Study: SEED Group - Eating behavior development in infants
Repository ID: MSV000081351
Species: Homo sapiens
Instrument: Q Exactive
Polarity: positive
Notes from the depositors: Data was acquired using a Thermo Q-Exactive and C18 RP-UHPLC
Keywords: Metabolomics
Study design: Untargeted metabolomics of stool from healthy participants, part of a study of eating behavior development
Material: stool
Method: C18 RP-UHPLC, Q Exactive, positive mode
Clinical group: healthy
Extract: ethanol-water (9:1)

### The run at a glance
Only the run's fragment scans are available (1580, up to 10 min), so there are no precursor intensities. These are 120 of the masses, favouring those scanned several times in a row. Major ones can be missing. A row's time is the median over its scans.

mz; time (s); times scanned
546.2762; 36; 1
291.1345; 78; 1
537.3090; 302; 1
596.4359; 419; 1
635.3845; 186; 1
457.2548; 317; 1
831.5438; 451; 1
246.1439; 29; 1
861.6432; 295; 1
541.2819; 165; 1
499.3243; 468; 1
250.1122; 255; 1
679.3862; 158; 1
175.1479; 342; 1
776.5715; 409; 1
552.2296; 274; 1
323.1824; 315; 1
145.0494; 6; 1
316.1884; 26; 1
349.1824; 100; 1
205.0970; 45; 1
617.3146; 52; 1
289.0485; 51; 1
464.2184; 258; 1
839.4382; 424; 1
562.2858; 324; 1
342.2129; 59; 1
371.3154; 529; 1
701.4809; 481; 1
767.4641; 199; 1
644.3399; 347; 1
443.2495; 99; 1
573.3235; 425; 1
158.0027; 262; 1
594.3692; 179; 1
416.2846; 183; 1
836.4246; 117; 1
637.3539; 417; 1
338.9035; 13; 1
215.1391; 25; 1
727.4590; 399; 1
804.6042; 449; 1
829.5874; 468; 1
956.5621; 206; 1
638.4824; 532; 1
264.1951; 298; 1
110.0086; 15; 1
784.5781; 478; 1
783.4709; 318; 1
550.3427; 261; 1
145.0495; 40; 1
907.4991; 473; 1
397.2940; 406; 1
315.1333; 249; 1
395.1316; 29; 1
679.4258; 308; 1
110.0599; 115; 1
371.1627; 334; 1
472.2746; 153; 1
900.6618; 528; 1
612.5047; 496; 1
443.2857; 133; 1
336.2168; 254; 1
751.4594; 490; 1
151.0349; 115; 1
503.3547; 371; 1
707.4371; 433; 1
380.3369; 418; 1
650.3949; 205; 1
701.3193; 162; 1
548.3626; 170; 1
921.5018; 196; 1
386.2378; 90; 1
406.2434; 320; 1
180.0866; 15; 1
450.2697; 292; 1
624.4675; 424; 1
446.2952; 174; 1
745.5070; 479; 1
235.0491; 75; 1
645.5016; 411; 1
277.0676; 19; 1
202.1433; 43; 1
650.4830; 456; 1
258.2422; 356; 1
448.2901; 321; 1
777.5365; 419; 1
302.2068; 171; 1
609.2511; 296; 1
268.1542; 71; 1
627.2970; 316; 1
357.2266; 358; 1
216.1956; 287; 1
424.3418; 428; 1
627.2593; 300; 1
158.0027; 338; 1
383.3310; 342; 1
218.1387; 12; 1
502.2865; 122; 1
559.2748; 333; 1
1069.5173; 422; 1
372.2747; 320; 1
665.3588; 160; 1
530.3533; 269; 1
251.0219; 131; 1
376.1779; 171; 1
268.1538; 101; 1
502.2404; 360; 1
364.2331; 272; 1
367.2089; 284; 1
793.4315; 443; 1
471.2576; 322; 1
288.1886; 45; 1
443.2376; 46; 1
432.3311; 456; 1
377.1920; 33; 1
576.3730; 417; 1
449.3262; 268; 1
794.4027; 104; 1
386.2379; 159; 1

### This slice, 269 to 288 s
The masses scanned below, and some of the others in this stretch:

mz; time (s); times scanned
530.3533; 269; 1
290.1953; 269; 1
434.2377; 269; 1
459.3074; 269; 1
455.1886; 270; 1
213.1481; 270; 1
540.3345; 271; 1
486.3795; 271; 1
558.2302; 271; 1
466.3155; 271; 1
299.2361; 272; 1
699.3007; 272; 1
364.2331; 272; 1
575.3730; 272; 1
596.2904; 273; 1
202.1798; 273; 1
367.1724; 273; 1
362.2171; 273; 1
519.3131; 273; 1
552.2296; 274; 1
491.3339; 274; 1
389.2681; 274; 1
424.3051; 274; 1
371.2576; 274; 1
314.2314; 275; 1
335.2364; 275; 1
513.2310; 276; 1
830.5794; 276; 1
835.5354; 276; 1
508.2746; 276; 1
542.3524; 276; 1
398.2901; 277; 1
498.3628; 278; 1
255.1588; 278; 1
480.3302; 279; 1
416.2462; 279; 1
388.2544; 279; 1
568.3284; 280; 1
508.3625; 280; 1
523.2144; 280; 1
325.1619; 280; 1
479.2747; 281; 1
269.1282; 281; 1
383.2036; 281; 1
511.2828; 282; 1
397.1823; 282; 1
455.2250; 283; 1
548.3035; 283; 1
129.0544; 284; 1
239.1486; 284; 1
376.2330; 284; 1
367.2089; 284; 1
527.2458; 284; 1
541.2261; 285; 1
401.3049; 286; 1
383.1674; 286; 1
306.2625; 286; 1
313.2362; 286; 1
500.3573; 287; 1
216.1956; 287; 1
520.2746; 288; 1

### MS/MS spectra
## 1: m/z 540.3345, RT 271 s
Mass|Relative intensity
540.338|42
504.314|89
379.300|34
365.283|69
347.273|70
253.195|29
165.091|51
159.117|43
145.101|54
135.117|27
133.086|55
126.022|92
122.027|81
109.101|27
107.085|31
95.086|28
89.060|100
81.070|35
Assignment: Composition C29H50NO6S+; not identified further. Estimated probability 0.96.

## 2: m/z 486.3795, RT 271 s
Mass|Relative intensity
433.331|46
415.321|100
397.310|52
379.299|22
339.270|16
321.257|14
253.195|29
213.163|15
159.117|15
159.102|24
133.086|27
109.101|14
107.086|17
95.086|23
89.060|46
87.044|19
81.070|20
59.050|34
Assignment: C27H52NO6+; most likely C27H48O6 as [M+NH4]+. No structure assigned. Estimated probability 0.99.

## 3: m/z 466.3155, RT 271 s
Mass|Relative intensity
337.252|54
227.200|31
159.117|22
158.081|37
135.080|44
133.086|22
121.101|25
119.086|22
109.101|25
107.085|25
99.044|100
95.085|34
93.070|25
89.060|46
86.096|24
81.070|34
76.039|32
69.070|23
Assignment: C26H44NO6+; most likely C26H43NO6 as [M+H]+. No structure assigned. Estimated probability 0.75.

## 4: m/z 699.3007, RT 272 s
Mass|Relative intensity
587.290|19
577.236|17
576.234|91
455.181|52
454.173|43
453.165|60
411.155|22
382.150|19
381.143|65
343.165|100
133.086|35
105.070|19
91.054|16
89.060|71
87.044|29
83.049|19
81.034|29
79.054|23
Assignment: By mass alone: 89.060 C4H9O2+, 87.044 C4H7O2+, 83.049 C5H7O+, 81.034 C5H5O+, 79.054 C6H7+. No confident formula. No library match.

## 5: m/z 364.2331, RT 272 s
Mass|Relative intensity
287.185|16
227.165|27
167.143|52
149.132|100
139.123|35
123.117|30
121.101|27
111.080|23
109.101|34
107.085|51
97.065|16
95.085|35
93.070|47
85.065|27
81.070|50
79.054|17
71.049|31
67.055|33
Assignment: Tentative composition C17H34NO7+. Estimated probability 0.63.

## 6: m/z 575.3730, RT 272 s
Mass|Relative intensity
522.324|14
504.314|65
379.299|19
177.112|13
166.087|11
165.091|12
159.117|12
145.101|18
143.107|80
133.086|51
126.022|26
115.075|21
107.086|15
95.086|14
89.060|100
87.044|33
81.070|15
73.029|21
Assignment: Tentatively CC(CCCC(C)C1CCC2C3C(O)CC4CC(O)CCC4(C)C3CC(O)C12C)C(=O)NCCS(=O)(=O)O or a related isomer (C29H51NO7S, [M+NH4]+). Estimated probability 0.52.
Structure candidates for C29H51NO7S [M+NH4]+, most likely first:
- CC(CCCC(C)C1CCC2C3C(O)CC4CC(O)CCC4(C)C3CC(O)C12C)C(=O)NCCS(=O)(=O)O, p=0.21
- CC(CCCC(C)C1CCC2C3C(O)CC4CC(O)CC(O)C4(C)C3CCC12C)C(=O)NCCS(=O)(=O)O, p=0.04
- not listed, p=0.75

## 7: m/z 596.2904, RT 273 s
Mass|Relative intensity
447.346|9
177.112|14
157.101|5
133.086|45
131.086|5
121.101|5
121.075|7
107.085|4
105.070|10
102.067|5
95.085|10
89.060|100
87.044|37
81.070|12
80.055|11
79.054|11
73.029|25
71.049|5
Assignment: Tentative composition C26H46NO14+. Another ion of the same compound would help confirm this. Estimated probability 0.60.

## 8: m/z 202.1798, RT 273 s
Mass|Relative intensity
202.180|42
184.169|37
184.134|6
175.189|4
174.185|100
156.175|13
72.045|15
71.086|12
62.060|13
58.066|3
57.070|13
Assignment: C11H24NO2+; most likely C11H23NO2 as [M+H]+. No structure assigned. Estimated probability 0.99.
Structure candidates for C11H23NO2 [M+H]+, most likely first:
- CCCCCCCCN(C=O)CCO (in silico), p=0.19
- not listed, p=0.81

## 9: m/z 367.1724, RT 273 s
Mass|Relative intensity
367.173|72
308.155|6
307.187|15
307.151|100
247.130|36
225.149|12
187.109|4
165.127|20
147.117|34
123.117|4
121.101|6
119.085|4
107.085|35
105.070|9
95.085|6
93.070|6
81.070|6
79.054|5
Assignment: C17H28NaO7+; most likely C17H28O7 as [M+Na]+. No structure assigned. Estimated probability 0.97.

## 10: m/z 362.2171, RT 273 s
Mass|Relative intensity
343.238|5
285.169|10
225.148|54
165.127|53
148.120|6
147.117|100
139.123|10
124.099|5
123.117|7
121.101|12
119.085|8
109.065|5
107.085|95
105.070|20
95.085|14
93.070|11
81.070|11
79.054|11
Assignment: Appears at about the same time as scan 9, and the two masses fit one molecule, C17H28O7, as [M+Na]+ there and [M+NH4]+ here. So this ion is probably C17H32NO7+.

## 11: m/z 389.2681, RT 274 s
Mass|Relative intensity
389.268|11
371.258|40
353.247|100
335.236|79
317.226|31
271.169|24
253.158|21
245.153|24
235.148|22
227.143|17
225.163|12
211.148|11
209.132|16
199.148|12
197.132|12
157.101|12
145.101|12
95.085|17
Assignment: Composition C24H37O4+; not identified further. Estimated probability 1.00.

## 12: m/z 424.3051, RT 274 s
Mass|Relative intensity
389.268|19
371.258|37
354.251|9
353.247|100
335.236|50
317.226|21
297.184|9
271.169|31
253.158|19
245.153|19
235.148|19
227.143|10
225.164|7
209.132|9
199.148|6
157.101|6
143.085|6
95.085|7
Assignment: Mass differences fit H2O + NH3 to 389.268. Tentatively 7-Ketodeoxycholic acid, CC(CCC(=O)O)C1CCC2C3C(=O)CC4CC(O)CCC4(C)C3CC(O)C12C (C24H38O5, [M+NH4]+). Estimated probability 0.67.
Structure candidates for C24H38O5 [M+NH4]+, most likely first:
- 7-Ketodeoxycholic acid, CC(CCC(=O)O)C1CCC2C3C(=O)CC4CC(O)CCC4(C)C3CC(O)C12C, p=0.67
- not listed, p=0.33

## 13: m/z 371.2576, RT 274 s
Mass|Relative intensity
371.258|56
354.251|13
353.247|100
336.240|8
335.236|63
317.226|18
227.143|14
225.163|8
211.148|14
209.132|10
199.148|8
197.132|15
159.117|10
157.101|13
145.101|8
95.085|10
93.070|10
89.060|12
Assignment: Comes out with scan 12, and the two masses fit one molecule, C24H38O5, as [M+NH4]+ there and [M+H-2H2O]+ here. That would make the ion C24H35O3+.

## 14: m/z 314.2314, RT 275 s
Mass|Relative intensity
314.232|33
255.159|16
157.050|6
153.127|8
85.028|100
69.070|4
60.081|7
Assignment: [M]+ of CAR 10:1, C17H32NO4; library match, given at the level the spectrum supports. The chain is known only by its carbons and double bonds.

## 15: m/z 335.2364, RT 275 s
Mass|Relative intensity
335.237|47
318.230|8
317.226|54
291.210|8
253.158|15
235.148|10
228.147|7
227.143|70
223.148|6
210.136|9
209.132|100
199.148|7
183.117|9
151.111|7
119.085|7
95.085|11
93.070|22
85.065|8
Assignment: Tentative composition C24H31O+. Possibly formed in the source. Estimated probability 0.85.

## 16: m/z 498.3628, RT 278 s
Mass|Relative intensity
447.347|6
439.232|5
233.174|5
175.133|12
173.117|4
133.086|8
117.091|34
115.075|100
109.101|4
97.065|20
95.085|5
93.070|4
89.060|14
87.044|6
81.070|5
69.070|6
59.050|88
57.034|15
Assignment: C24H52NO9+; most likely C24H48O9 as [M+NH4]+. No structure assigned. Estimated probability 0.84.

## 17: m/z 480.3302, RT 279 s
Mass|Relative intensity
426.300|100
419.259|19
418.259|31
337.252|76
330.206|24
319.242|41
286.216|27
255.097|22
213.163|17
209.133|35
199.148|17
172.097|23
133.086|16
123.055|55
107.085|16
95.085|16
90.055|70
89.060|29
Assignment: Mass differences fit 3 H2O to 426.300. Likely Ala-CA, CC(NC(=O)CCC(C)C1CCC2C3C(O)CC4CC(O)CCC4(C)C3CC(O)C12C)C(=O)O or a close isomer (C27H45NO6, [M+H]+). Estimated probability 0.83.

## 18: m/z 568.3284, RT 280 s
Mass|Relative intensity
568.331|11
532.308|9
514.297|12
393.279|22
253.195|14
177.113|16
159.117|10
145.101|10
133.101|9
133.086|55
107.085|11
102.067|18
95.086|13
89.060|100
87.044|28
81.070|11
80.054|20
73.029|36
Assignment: Mass differences fit 3 H2O to 514.297. By mass alone: 95.086 C7H11+, 89.060 C4H9O2+, 87.044 C4H7O2+, 81.070 C6H9+, 73.029 C3H5O2+. Formula candidates: C30H50NO7S+ 0.39; C33H46NO7+ 0.10. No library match.

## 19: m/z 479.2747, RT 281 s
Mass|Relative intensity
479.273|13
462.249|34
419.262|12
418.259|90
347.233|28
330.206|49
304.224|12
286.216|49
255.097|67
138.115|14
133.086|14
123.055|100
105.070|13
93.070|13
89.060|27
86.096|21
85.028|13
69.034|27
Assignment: Mass differences fit NH3 to 462.249, C5H8O4 to 347.233. Tentative composition C25H39N2O7+. Estimated probability 0.88.

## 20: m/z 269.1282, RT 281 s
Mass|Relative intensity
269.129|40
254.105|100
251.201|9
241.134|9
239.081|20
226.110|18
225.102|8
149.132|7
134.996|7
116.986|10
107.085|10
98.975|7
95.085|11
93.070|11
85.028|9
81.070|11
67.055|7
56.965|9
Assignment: C16H17N2O2+; most likely C16H16N2O2 as [M+H]+. No structure assigned. Estimated probability 0.76.

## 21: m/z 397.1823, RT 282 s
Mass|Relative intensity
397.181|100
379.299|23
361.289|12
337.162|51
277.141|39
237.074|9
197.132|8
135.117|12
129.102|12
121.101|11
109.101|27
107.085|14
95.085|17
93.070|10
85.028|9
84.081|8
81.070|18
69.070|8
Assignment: Mass differences fit C2H4O2 to 337.162. By mass alone: 135.117 C10H15+, 109.101 C8H13+, 107.085 C8H11+, 95.085 C7H11+, 81.070 C6H9+. Formula candidates: C16H25N6O6+ 0.15. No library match.

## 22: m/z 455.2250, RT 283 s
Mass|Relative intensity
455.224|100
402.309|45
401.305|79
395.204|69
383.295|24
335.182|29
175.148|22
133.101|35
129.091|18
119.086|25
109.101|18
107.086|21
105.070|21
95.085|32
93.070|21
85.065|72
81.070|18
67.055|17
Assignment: Mass differences fit C2H4O2 to 395.204. C21H36NaO9+; most likely C21H36O9 as [M+Na]+. No structure assigned. Estimated probability 0.77.

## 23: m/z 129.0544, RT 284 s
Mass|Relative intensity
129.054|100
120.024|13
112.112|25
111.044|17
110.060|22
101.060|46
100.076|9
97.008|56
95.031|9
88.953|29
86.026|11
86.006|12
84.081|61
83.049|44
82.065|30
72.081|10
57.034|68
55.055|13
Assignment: Mass differences fit H2O to 111.044, CO to 101.060, CH2O2 to 83.049, C2H2O3 to 55.055. By mass alone: 111.044 C6H7O2+, 101.060 C5H9O2+, 83.049 C5H7O+, 57.034 C3H5O+, 55.055 C4H7+. No confident formula. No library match.

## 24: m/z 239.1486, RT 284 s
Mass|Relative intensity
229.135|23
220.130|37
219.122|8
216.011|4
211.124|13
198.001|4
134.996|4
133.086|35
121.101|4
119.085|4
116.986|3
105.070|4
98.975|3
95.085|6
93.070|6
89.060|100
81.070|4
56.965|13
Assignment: Tentatively pentaethylene glycol, OCCOCCOCCOCCOCCO or a related isomer (C10H22O6, [M+H]+). Estimated probability 0.58.
Structure candidates for C10H22O6 [M+H]+, most likely first:
- pentaethylene glycol, OCCOCCOCCOCCOCCO, p=0.43
- not listed, p=0.57

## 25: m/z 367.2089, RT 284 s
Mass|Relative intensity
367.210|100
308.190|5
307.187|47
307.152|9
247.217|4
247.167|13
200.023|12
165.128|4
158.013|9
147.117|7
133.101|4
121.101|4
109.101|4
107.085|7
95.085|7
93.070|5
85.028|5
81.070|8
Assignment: C18H32NaO6+; most likely C18H32O6 as [M+Na]+. No structure assigned. This scan alone may not settle the call. Estimated probability 0.74.

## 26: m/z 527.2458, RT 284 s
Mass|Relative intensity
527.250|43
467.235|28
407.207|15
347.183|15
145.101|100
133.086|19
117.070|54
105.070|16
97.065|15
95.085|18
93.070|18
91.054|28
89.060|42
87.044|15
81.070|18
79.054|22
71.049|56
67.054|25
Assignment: Mass differences fit C6H12O6 to 347.183. By mass alone: 145.101 C11H13+, 117.070 C9H9+, 91.054 C7H7+, 89.060 C4H9O2+, 71.049 C4H7O+. Formula candidates: C24H40NaO11+ 0.38. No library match.

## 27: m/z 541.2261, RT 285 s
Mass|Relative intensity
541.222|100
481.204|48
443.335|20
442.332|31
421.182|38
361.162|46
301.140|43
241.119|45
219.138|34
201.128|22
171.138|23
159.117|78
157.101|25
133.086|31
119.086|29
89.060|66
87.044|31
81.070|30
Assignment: Mass differences fit C2H4O2 to 481.204, C6H12O6 to 361.162. By mass alone: 159.117 C12H15+, 119.086 C9H11+, 89.060 C4H9O2+, 87.044 C4H7O2+, 81.070 C6H9+. No confident formula. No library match.

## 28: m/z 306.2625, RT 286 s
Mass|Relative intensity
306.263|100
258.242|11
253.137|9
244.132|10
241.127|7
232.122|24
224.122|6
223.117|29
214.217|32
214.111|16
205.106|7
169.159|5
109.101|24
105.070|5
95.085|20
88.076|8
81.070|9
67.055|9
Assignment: Tentative composition C16H36NO4+. This scan alone may not settle the call. Estimated probability 0.72.
Structure candidates for C16H35NO4 [M+H]+, most likely first:
- 3-[decyl(2,3-dihydroxypropyl)amino]propane-1,2-diol, CCCCCCCCCCN(CC(O)CO)CC(O)CO, p=0.06
- CCCCCCCCCC[N+]([O-])(CCO)CCOCCO (in silico), p=0.04
- not listed, p=0.90

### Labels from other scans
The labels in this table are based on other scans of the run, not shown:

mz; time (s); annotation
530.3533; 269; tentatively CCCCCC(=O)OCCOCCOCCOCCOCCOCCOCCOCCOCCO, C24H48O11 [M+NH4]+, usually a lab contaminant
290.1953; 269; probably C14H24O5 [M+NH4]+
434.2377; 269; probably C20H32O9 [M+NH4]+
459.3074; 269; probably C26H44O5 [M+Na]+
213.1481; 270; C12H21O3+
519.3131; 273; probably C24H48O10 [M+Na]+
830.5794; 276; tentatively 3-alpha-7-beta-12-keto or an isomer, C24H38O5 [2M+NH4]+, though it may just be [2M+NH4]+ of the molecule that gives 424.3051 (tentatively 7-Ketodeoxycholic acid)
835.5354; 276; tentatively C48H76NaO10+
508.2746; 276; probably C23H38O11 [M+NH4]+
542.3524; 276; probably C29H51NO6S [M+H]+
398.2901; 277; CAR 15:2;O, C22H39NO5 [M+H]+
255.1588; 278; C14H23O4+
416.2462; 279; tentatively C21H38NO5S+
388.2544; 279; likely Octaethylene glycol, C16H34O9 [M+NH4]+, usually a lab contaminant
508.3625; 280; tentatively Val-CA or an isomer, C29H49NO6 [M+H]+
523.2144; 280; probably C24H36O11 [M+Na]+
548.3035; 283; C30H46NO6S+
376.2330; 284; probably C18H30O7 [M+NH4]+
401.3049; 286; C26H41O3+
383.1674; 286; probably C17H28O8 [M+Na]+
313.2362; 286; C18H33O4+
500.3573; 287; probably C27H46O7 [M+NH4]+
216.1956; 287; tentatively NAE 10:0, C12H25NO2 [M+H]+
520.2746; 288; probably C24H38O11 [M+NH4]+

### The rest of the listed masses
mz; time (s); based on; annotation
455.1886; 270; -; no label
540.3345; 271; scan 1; C29H50NO6S+
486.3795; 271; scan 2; probably C27H48O6 [M+NH4]+
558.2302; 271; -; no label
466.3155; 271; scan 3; probably C26H43NO6 [M+H]+
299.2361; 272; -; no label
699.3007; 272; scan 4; no label
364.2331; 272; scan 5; tentatively C17H34NO7+
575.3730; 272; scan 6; tentatively CC(CCCC(C)C1CCC2C3C(O)CC4CC(O)CCC4(C)C3CC(O)C12C)C(=O)NCCS(=O)(=O)O or an isomer, C29H51NO7S [M+NH4]+
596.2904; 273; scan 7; tentatively C26H46NO14+
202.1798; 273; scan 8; probably C11H23NO2 [M+H]+
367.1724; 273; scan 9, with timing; probably [M+Na]+ of the molecule that gives 362.2171 (C17H28O7)
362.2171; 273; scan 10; probably C17H28O7 [M+NH4]+
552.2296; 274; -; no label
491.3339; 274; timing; probably [M+Na]+ of the molecule that gives 486.3795 (C27H48O6)
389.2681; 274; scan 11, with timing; probably [M+H-H2O]+ of the molecule that gives 424.3051 (tentatively 7-Ketodeoxycholic acid)
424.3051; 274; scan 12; tentatively 7-Ketodeoxycholic acid, C24H38O5 [M+NH4]+
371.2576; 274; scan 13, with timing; probably [M+H-2H2O]+ of the molecule that gives 424.3051 (tentatively 7-Ketodeoxycholic acid)
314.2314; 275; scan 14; putatively CAR 10:1, C17H32NO4 [M]+
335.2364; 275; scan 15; tentatively C24H31O+
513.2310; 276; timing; probably [M+Na]+ of the molecule that gives 508.2746 (C23H38O11)
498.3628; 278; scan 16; probably C24H48O9 [M+NH4]+
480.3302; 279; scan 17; likely Ala-CA or an isomer, C27H45NO6 [M+H]+
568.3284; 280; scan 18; no label
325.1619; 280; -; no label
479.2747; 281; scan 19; tentatively C25H39N2O7+
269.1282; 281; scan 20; probably C16H16N2O2 [M+H]+
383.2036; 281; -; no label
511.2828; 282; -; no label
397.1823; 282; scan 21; no label
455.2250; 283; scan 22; probably C21H36O9 [M+Na]+
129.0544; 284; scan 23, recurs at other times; no label (perhaps background, or a peak's tail)
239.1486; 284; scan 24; tentatively pentaethylene glycol or an isomer, C10H22O6 [M+H]+, usually a lab contaminant
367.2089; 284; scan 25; probably C18H32O6 [M+Na]+
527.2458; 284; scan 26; no label
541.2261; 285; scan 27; no label
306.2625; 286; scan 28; tentatively C16H36NO4+

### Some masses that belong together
- At 271 s, 2 masses probably come from one molecule, C27H48O6: 486.3795 [M+NH4]+ and 491.3339 [M+Na]+.
- At 273 s, 2 masses probably come from one molecule, C17H28O7: 362.2171 [M+NH4]+ and 367.1724 [M+Na]+.
- At 274 s, 3 masses probably come from one molecule, tentatively 7-Ketodeoxycholic acid (C24H38O5): 424.3051 [M+NH4]+, 389.2681 [M+H-H2O]+ and 371.2576 [M+H-2H2O]+.
- At 276 s, 2 masses probably come from one molecule, C23H38O11: 508.2746 [M+NH4]+ and 513.2310 [M+Na]+.